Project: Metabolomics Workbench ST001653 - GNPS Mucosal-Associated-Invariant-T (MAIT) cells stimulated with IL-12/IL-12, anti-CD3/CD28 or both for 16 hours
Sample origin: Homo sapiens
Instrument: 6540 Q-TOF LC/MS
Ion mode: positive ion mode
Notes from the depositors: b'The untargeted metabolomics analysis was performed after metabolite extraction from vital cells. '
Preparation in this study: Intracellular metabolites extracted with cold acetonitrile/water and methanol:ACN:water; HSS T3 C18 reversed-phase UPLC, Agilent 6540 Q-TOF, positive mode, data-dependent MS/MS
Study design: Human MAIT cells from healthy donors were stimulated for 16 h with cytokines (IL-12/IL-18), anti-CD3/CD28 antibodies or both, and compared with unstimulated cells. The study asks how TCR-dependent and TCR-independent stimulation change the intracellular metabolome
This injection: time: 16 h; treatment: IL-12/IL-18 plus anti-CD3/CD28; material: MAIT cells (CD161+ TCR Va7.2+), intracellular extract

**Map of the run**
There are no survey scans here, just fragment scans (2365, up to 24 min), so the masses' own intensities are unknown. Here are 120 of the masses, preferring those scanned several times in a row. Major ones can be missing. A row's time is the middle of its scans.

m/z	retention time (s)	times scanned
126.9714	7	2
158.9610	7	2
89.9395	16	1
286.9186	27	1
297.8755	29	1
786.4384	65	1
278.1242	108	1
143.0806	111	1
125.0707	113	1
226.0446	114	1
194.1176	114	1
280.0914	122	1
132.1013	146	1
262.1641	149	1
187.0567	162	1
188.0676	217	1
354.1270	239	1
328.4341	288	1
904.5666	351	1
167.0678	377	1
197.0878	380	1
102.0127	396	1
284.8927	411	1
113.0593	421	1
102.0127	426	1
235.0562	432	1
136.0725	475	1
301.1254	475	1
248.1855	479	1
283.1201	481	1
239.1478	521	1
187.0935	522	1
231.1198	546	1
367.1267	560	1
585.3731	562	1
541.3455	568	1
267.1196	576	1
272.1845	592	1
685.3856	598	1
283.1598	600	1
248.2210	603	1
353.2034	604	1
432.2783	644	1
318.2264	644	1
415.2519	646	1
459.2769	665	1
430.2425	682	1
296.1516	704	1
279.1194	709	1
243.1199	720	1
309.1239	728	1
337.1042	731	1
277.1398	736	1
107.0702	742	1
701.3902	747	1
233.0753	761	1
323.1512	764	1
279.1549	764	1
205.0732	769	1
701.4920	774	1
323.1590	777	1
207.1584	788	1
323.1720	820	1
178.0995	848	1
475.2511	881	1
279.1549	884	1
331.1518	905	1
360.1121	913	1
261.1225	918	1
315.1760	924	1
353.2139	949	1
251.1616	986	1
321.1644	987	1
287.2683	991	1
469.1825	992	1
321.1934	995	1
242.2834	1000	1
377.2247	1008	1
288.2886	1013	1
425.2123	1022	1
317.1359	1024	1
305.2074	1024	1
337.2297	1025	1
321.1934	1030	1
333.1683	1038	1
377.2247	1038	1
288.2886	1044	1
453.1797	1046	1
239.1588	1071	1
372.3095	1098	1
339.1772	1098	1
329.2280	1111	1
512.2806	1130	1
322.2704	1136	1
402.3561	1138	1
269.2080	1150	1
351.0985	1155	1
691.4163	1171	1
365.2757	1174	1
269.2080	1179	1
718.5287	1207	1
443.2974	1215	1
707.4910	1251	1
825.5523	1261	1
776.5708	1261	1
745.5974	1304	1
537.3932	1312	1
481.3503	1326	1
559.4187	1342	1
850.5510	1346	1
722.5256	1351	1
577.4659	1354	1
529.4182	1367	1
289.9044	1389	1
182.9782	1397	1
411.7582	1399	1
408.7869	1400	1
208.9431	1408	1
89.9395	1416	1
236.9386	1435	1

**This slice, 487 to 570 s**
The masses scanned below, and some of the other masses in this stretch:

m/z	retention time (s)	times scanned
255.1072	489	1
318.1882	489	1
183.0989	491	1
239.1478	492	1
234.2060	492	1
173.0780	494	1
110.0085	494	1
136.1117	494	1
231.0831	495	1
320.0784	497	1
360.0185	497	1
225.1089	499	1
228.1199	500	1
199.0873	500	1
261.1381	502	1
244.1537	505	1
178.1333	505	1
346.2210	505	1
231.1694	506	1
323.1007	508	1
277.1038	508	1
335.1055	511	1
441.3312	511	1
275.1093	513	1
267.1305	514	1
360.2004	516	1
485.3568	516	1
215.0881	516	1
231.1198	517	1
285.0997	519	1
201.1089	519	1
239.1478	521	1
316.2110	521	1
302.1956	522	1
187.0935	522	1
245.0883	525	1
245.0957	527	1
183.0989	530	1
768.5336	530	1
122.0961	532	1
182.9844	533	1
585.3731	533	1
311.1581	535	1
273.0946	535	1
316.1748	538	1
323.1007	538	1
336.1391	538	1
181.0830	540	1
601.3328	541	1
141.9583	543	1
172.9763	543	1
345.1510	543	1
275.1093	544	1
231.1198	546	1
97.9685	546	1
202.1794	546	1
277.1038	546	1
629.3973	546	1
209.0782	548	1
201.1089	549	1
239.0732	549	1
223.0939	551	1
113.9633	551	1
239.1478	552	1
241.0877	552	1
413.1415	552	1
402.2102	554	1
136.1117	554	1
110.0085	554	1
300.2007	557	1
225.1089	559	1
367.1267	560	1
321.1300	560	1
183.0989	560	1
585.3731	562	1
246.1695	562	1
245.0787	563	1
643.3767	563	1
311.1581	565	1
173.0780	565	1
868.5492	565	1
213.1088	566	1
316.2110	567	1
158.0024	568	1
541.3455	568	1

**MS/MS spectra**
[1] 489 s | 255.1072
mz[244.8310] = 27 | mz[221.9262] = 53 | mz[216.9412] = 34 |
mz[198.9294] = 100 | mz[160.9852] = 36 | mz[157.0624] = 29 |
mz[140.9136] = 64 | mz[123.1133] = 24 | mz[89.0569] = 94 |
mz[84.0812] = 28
No confident match or formula.

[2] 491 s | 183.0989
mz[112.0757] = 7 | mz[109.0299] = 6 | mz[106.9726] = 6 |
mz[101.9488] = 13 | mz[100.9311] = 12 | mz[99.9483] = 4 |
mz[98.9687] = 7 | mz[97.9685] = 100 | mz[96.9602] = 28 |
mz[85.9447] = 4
Likely inorganic or metal-containing ion.

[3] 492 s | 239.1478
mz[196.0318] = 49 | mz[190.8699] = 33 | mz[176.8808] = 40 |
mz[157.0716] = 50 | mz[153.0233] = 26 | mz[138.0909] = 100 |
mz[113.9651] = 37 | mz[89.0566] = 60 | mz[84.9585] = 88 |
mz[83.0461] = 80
Best ion formula, uncertain: C10H23O6+. This scan alone may not settle the call. Much of the strong signal is not assigned to this ion.

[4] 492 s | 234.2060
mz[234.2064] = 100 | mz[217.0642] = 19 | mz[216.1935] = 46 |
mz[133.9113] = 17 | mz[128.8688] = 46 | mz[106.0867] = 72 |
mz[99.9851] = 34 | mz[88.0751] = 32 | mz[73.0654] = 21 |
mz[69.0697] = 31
Fragments: 106.0867 C4H12NO2+, 88.0751 C4H10NO+, 73.0654 C4H9O+, 69.0697 C5H9+. Best ion formula, uncertain: C12H28NO3+.

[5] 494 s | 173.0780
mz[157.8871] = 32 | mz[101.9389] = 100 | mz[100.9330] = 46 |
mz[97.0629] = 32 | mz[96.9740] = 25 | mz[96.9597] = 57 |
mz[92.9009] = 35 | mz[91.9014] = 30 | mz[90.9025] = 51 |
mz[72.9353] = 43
Likely inorganic or metal-containing ion. This scan alone may not settle the call.

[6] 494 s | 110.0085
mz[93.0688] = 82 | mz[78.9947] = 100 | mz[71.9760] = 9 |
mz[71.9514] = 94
Likely inorganic or metal-containing ion. This scan alone may not settle the call.

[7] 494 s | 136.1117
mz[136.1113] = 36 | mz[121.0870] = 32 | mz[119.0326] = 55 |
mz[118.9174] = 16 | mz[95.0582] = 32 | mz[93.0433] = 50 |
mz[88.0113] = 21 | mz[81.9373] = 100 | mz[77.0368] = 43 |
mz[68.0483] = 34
Best ion formula, uncertain: C9H14N+. Much of the strong signal is not assigned to this ion.

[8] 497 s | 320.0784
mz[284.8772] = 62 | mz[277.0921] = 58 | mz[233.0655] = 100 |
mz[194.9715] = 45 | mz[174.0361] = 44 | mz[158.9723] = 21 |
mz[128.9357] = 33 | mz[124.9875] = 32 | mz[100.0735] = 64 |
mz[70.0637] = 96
Tentatively 5'-methylthioadenosine, CSCC1OC(n2cnc3c(N)ncnc32)C(O)C1O (C11H15N5O3S, [M+Na]+). This ion alone may not settle the call.

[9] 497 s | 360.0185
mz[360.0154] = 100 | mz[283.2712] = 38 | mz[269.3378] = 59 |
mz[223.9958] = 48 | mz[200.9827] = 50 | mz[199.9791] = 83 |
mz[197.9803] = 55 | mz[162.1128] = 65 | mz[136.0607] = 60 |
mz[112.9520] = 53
Best ion formula, uncertain: C14H12ClN3NaO3S+. This scan alone may not settle the call.

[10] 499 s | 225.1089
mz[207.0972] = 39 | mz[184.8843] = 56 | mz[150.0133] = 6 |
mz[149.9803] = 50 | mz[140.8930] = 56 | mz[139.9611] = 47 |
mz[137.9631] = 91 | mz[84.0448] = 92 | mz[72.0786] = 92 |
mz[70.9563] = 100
Neutral losses: H2O to 207.0972.

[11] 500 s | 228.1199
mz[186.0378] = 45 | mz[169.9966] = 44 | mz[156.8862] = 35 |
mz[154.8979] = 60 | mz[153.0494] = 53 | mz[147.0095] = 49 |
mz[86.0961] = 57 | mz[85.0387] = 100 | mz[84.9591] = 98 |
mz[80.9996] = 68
Unassigned.

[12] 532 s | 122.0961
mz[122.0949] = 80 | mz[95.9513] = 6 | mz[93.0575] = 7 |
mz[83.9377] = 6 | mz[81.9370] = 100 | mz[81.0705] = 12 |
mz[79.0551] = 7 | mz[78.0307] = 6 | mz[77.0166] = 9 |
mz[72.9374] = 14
Composition C8H12N+; not identified further. Much of the strong signal is not assigned to this ion.

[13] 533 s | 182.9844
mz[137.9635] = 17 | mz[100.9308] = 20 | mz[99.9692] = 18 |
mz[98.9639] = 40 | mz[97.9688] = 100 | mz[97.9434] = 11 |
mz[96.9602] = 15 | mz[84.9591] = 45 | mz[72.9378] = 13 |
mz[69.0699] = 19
Likely inorganic or metal-containing ion.

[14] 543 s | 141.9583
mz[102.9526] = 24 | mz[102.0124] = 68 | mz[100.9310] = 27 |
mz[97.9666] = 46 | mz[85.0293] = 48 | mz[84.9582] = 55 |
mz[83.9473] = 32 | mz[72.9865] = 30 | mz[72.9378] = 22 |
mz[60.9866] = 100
Likely inorganic or metal-containing ion.

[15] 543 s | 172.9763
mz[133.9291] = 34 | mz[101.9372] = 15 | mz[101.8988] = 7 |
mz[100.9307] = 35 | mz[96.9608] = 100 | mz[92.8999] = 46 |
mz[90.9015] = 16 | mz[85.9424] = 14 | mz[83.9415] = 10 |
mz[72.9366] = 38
Likely inorganic or metal-containing ion.

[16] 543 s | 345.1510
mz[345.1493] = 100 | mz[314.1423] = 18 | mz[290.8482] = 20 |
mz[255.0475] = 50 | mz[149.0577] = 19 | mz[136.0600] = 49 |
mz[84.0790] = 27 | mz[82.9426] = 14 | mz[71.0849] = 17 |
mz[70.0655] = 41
Unassigned.

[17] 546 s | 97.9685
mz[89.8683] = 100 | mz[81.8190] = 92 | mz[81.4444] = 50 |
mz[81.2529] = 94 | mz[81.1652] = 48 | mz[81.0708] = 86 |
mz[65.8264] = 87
Likely inorganic or metal-containing ion. This scan alone may not settle the call.

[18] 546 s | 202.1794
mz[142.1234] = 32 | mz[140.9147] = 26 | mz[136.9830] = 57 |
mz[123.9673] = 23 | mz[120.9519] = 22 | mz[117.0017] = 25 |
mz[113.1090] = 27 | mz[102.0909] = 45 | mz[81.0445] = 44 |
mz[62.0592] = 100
C11H24NO2+; most likely C11H23NO2 as [M+H]+. No structure assigned. Much of the strong signal is not assigned to this ion.

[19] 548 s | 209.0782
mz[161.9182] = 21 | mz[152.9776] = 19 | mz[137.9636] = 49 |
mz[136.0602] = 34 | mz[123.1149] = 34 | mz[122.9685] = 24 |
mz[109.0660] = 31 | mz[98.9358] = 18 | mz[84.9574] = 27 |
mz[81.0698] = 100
Composition C9H14NaO4+; not identified further. This ion alone may not settle the call. Much of the strong signal is not assigned to this ion.

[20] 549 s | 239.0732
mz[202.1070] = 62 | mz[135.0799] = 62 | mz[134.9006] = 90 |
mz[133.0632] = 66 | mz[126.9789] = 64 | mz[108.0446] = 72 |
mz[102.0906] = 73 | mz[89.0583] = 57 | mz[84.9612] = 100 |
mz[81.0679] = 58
Unknown.

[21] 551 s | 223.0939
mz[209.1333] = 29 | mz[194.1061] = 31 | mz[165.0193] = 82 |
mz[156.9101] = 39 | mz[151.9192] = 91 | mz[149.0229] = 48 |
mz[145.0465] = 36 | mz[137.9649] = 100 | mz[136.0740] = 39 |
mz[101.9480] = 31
Best ion formula, uncertain: C10H16NaO4+. This spectrum alone may not be enough to confirm it. Much of the strong signal is not assigned to this ion.

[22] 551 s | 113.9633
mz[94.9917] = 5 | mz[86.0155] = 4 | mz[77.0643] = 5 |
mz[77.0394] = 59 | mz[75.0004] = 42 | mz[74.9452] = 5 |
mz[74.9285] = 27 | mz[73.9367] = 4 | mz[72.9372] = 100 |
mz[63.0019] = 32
Likely inorganic or metal-containing ion. This scan alone may not settle the call.

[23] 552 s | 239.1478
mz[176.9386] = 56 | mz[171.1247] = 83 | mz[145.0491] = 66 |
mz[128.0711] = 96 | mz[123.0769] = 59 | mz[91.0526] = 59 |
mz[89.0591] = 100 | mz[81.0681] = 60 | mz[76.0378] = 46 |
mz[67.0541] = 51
Unknown.

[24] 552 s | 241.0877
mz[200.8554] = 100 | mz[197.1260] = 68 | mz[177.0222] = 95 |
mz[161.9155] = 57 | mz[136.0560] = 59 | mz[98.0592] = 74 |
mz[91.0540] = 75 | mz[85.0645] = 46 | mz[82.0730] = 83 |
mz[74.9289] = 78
Unknown.

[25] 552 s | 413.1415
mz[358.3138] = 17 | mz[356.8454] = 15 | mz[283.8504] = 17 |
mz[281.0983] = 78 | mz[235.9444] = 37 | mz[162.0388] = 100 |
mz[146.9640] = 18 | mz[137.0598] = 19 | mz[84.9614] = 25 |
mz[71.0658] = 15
Tentatively N6-Threonylcarbamoyladenosine, CC(O)C(NC(=O)Nc1ncnc2c1ncn2C1OC(CO)C(O)C1O)C(=O)O (C15H20N6O8, [M+H]+).
Ranked candidates for C15H20N6O8 [M+H]+:
- N6-Threonylcarbamoyladenosine, CC(O)C(NC(=O)Nc1ncnc2c1ncn2C1OC(CO)C(O)C1O)C(=O)O: 0.63
- CC(O)C(NC(=O)Nc1ncnc2c1ncn2C1(CO)OCC(O)C1O)C(=O)O: 0.07
- CC(O)C(NC(=O)Nc1nc2cncnc2n1C1OC(CO)C(O)C1O)C(=O)O: 0.04
- CC(O)C(NC(=O)Nc1ncnc2c1ncn2C1(O)COC(CO)C1O)C(=O)O: 0.03
- not listed: 0.23

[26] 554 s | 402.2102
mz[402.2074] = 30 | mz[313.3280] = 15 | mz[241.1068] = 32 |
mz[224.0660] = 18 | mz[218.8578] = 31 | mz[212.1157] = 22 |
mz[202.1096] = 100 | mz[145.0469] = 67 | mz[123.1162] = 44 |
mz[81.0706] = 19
Composition C19H32NO8+; not identified further. This scan alone may not settle the call. Much of the strong signal is not assigned to this ion.

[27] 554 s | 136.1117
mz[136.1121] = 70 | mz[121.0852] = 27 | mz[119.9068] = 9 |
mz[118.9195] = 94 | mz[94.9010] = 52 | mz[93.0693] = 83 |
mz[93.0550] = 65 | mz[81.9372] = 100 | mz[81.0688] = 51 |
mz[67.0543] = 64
Best ion formula, uncertain: C9H14N+. Much of the strong signal is not assigned to this ion.

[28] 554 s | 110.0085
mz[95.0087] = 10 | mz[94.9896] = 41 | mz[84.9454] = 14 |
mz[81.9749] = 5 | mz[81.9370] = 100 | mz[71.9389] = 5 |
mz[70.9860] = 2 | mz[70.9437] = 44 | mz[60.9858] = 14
Likely inorganic or metal-containing ion.

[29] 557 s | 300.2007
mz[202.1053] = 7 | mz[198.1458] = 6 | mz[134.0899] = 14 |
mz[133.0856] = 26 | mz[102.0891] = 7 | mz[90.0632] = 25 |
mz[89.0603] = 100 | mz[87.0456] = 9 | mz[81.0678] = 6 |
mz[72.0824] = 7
Likely Hexaethylene glycol, OCCOCCOCCOCCOCCOCCO (C12H26O7, [M+NH4]+). This scan alone may not settle the call.
Ranked candidates for C12H26O7 [M+NH4]+:
- Hexaethylene glycol, OCCOCCOCCOCCOCCOCCO: 0.83
- not listed: 0.17

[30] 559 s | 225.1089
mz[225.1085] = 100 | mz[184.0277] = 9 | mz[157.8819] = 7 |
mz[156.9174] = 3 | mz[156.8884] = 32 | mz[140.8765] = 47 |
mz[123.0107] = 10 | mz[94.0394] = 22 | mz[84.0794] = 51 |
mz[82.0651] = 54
Unknown.

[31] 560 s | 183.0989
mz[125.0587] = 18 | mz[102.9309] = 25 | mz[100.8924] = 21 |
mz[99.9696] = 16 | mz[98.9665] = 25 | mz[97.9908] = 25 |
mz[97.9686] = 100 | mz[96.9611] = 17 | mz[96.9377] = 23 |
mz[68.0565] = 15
Likely inorganic or metal-containing ion. This scan alone may not settle the call.

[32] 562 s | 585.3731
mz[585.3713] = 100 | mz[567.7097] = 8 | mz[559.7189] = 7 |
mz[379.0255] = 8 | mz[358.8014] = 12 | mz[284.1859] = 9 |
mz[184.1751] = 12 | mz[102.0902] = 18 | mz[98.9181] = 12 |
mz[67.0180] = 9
Unassigned.

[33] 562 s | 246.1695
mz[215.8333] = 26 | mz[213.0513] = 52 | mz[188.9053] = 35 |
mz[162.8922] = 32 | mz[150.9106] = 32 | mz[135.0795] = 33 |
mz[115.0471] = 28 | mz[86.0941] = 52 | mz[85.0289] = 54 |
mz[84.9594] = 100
Fragments: 135.0795 C9H11O+, 85.0289 C4H5O2+. Best ion formula, uncertain: C12H24NO4+. Much of the strong signal is not assigned to this ion.

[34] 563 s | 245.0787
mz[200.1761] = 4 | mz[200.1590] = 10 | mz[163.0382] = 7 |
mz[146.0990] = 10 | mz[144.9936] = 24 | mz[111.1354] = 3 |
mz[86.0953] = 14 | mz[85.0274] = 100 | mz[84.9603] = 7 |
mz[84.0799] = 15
Not annotated.

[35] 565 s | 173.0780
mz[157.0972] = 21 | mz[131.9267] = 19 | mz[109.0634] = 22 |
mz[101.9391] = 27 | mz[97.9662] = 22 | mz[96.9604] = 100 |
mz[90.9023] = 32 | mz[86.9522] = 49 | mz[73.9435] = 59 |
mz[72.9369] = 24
Likely inorganic or metal-containing ion. This scan alone may not settle the call.

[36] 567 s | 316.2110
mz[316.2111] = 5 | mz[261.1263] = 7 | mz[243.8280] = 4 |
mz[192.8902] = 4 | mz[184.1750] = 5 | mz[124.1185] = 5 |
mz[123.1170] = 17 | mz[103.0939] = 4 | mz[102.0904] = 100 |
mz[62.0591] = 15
C16H30NO5+; most likely C16H29NO5 as [M+H]+. No structure assigned. This scan alone may not settle the call.
Ranked candidates for C16H29NO5 [M+H]+:
- COC(=O)CCC(=O)OCCN1C(C)(C)CC(O)CC1(C)C: 0.09
- CC1(C)CC(OC(=O)CCCC(=O)O)CC(C)(C)N1CCO (in silico): 0.03
- not listed: 0.88

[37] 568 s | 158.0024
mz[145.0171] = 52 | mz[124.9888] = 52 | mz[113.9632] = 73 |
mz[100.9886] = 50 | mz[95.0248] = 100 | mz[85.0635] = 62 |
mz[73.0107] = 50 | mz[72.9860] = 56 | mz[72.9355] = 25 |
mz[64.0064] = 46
Likely inorganic or metal-containing ion. This scan alone may not settle the call.

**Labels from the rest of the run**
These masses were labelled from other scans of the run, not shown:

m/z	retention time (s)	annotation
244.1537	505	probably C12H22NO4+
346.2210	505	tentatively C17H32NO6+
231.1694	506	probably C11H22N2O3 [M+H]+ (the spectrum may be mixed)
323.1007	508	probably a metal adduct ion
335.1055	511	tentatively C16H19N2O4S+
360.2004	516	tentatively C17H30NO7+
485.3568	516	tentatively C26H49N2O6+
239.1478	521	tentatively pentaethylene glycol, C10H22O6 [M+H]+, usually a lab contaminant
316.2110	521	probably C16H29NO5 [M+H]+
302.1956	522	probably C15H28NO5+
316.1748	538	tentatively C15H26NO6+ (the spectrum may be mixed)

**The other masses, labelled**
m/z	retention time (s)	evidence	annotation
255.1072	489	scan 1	unlabelled
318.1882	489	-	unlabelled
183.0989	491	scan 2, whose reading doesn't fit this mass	unlabelled
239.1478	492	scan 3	tentatively C10H23O6+ (the spectrum may be mixed)
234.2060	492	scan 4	tentatively C12H28NO3+
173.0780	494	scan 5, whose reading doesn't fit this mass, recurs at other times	unlabelled (perhaps background, or a peak's tail)
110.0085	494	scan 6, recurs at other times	probably an inorganic or metal-containing ion (perhaps background, or a peak's tail)
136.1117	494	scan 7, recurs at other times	tentatively C9H14N+ (the spectrum may be mixed) (perhaps background, or a peak's tail)
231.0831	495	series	probably a PEG-type polymer or detergent, in a series with steps of C2H4O
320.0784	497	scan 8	tentatively 5'-methylthioadenosine, C11H15N5O3S [M+Na]+
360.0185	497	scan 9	tentatively C14H12ClN3NaO3S+
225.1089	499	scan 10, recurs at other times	unlabelled (perhaps background, or a peak's tail)
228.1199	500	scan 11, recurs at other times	unlabelled (perhaps background, or a peak's tail)
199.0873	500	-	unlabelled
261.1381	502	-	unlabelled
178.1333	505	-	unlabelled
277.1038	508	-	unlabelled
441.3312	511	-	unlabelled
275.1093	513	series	probably a PEG-type polymer or detergent, in a series with steps of C2H4O
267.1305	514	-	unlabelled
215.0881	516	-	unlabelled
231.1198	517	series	probably a PEG-type polymer or detergent, in a series with steps of C2H4O
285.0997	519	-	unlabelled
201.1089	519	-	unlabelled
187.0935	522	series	probably a PEG-type polymer or detergent, in a series with steps of C2H4O
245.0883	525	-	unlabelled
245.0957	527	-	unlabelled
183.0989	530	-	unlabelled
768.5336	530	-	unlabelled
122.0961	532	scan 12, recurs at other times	probably C8H12N+ (the spectrum may be mixed) (perhaps background, or a peak's tail)
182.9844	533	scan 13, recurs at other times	probably an inorganic or metal-containing ion (perhaps background, or a peak's tail)
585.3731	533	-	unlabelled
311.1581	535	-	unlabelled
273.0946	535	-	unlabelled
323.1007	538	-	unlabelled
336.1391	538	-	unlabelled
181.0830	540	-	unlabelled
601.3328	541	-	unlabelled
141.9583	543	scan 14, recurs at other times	probably an inorganic or metal-containing ion (perhaps background, or a peak's tail)
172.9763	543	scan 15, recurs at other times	probably an inorganic or metal-containing ion (perhaps background, or a peak's tail)
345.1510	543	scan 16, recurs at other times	unlabelled (perhaps background, or a peak's tail)
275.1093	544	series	probably a PEG-type polymer or detergent, in a series with steps of C2H4O
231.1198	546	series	probably a PEG-type polymer or detergent, in a series with steps of C2H4O
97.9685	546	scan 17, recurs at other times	probably an inorganic or metal-containing ion (perhaps background, or a peak's tail)
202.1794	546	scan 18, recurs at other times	probably C11H23NO2 [M+H]+ (the spectrum may be mixed) (perhaps background, or a peak's tail)
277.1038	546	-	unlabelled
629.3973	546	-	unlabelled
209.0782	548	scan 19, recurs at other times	probably C9H14NaO4+ (the spectrum may be mixed) (perhaps background, or a peak's tail)
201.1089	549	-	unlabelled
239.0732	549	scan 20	unlabelled
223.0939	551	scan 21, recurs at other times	tentatively C10H16NaO4+ (the spectrum may be mixed) (perhaps background, or a peak's tail)
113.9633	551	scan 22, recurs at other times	probably an inorganic or metal-containing ion (perhaps background, or a peak's tail)
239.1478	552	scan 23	unlabelled
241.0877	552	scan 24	unlabelled
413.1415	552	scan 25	tentatively N6-Threonylcarbamoyladenosine, C15H20N6O8 [M+H]+
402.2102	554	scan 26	probably C19H32NO8+ (the spectrum may be mixed)
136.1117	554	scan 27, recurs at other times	tentatively C9H14N+ (the spectrum may be mixed) (perhaps background, or a peak's tail)
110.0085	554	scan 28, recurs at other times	probably an inorganic or metal-containing ion (perhaps background, or a peak's tail)
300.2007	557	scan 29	likely Hexaethylene glycol, C12H26O7 [M+NH4]+, usually a lab contaminant
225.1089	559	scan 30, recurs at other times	unlabelled (perhaps background, or a peak's tail)
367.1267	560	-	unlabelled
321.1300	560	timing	probably [M+K]+ of the molecule that gives 300.2007 (likely Hexaethylene glycol), usually a lab contaminant
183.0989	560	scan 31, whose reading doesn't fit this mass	unlabelled
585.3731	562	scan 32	unlabelled
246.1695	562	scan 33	tentatively C12H24NO4+ (the spectrum may be mixed)
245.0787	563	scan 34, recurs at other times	unlabelled (perhaps background, or a peak's tail)
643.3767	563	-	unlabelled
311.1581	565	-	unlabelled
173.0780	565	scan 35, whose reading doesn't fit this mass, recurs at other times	unlabelled (perhaps background, or a peak's tail)
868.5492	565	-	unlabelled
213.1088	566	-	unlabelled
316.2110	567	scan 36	probably C16H29NO5 [M+H]+
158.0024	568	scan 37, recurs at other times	probably an inorganic or metal-containing ion (perhaps background, or a peak's tail)
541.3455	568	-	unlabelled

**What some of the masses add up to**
- At 557 s, 2 masses probably come from one molecule, likely Hexaethylene glycol (C12H26O7), usually a lab contaminant: 300.2007 [M+NH4]+ and 321.1300 [M+K]+.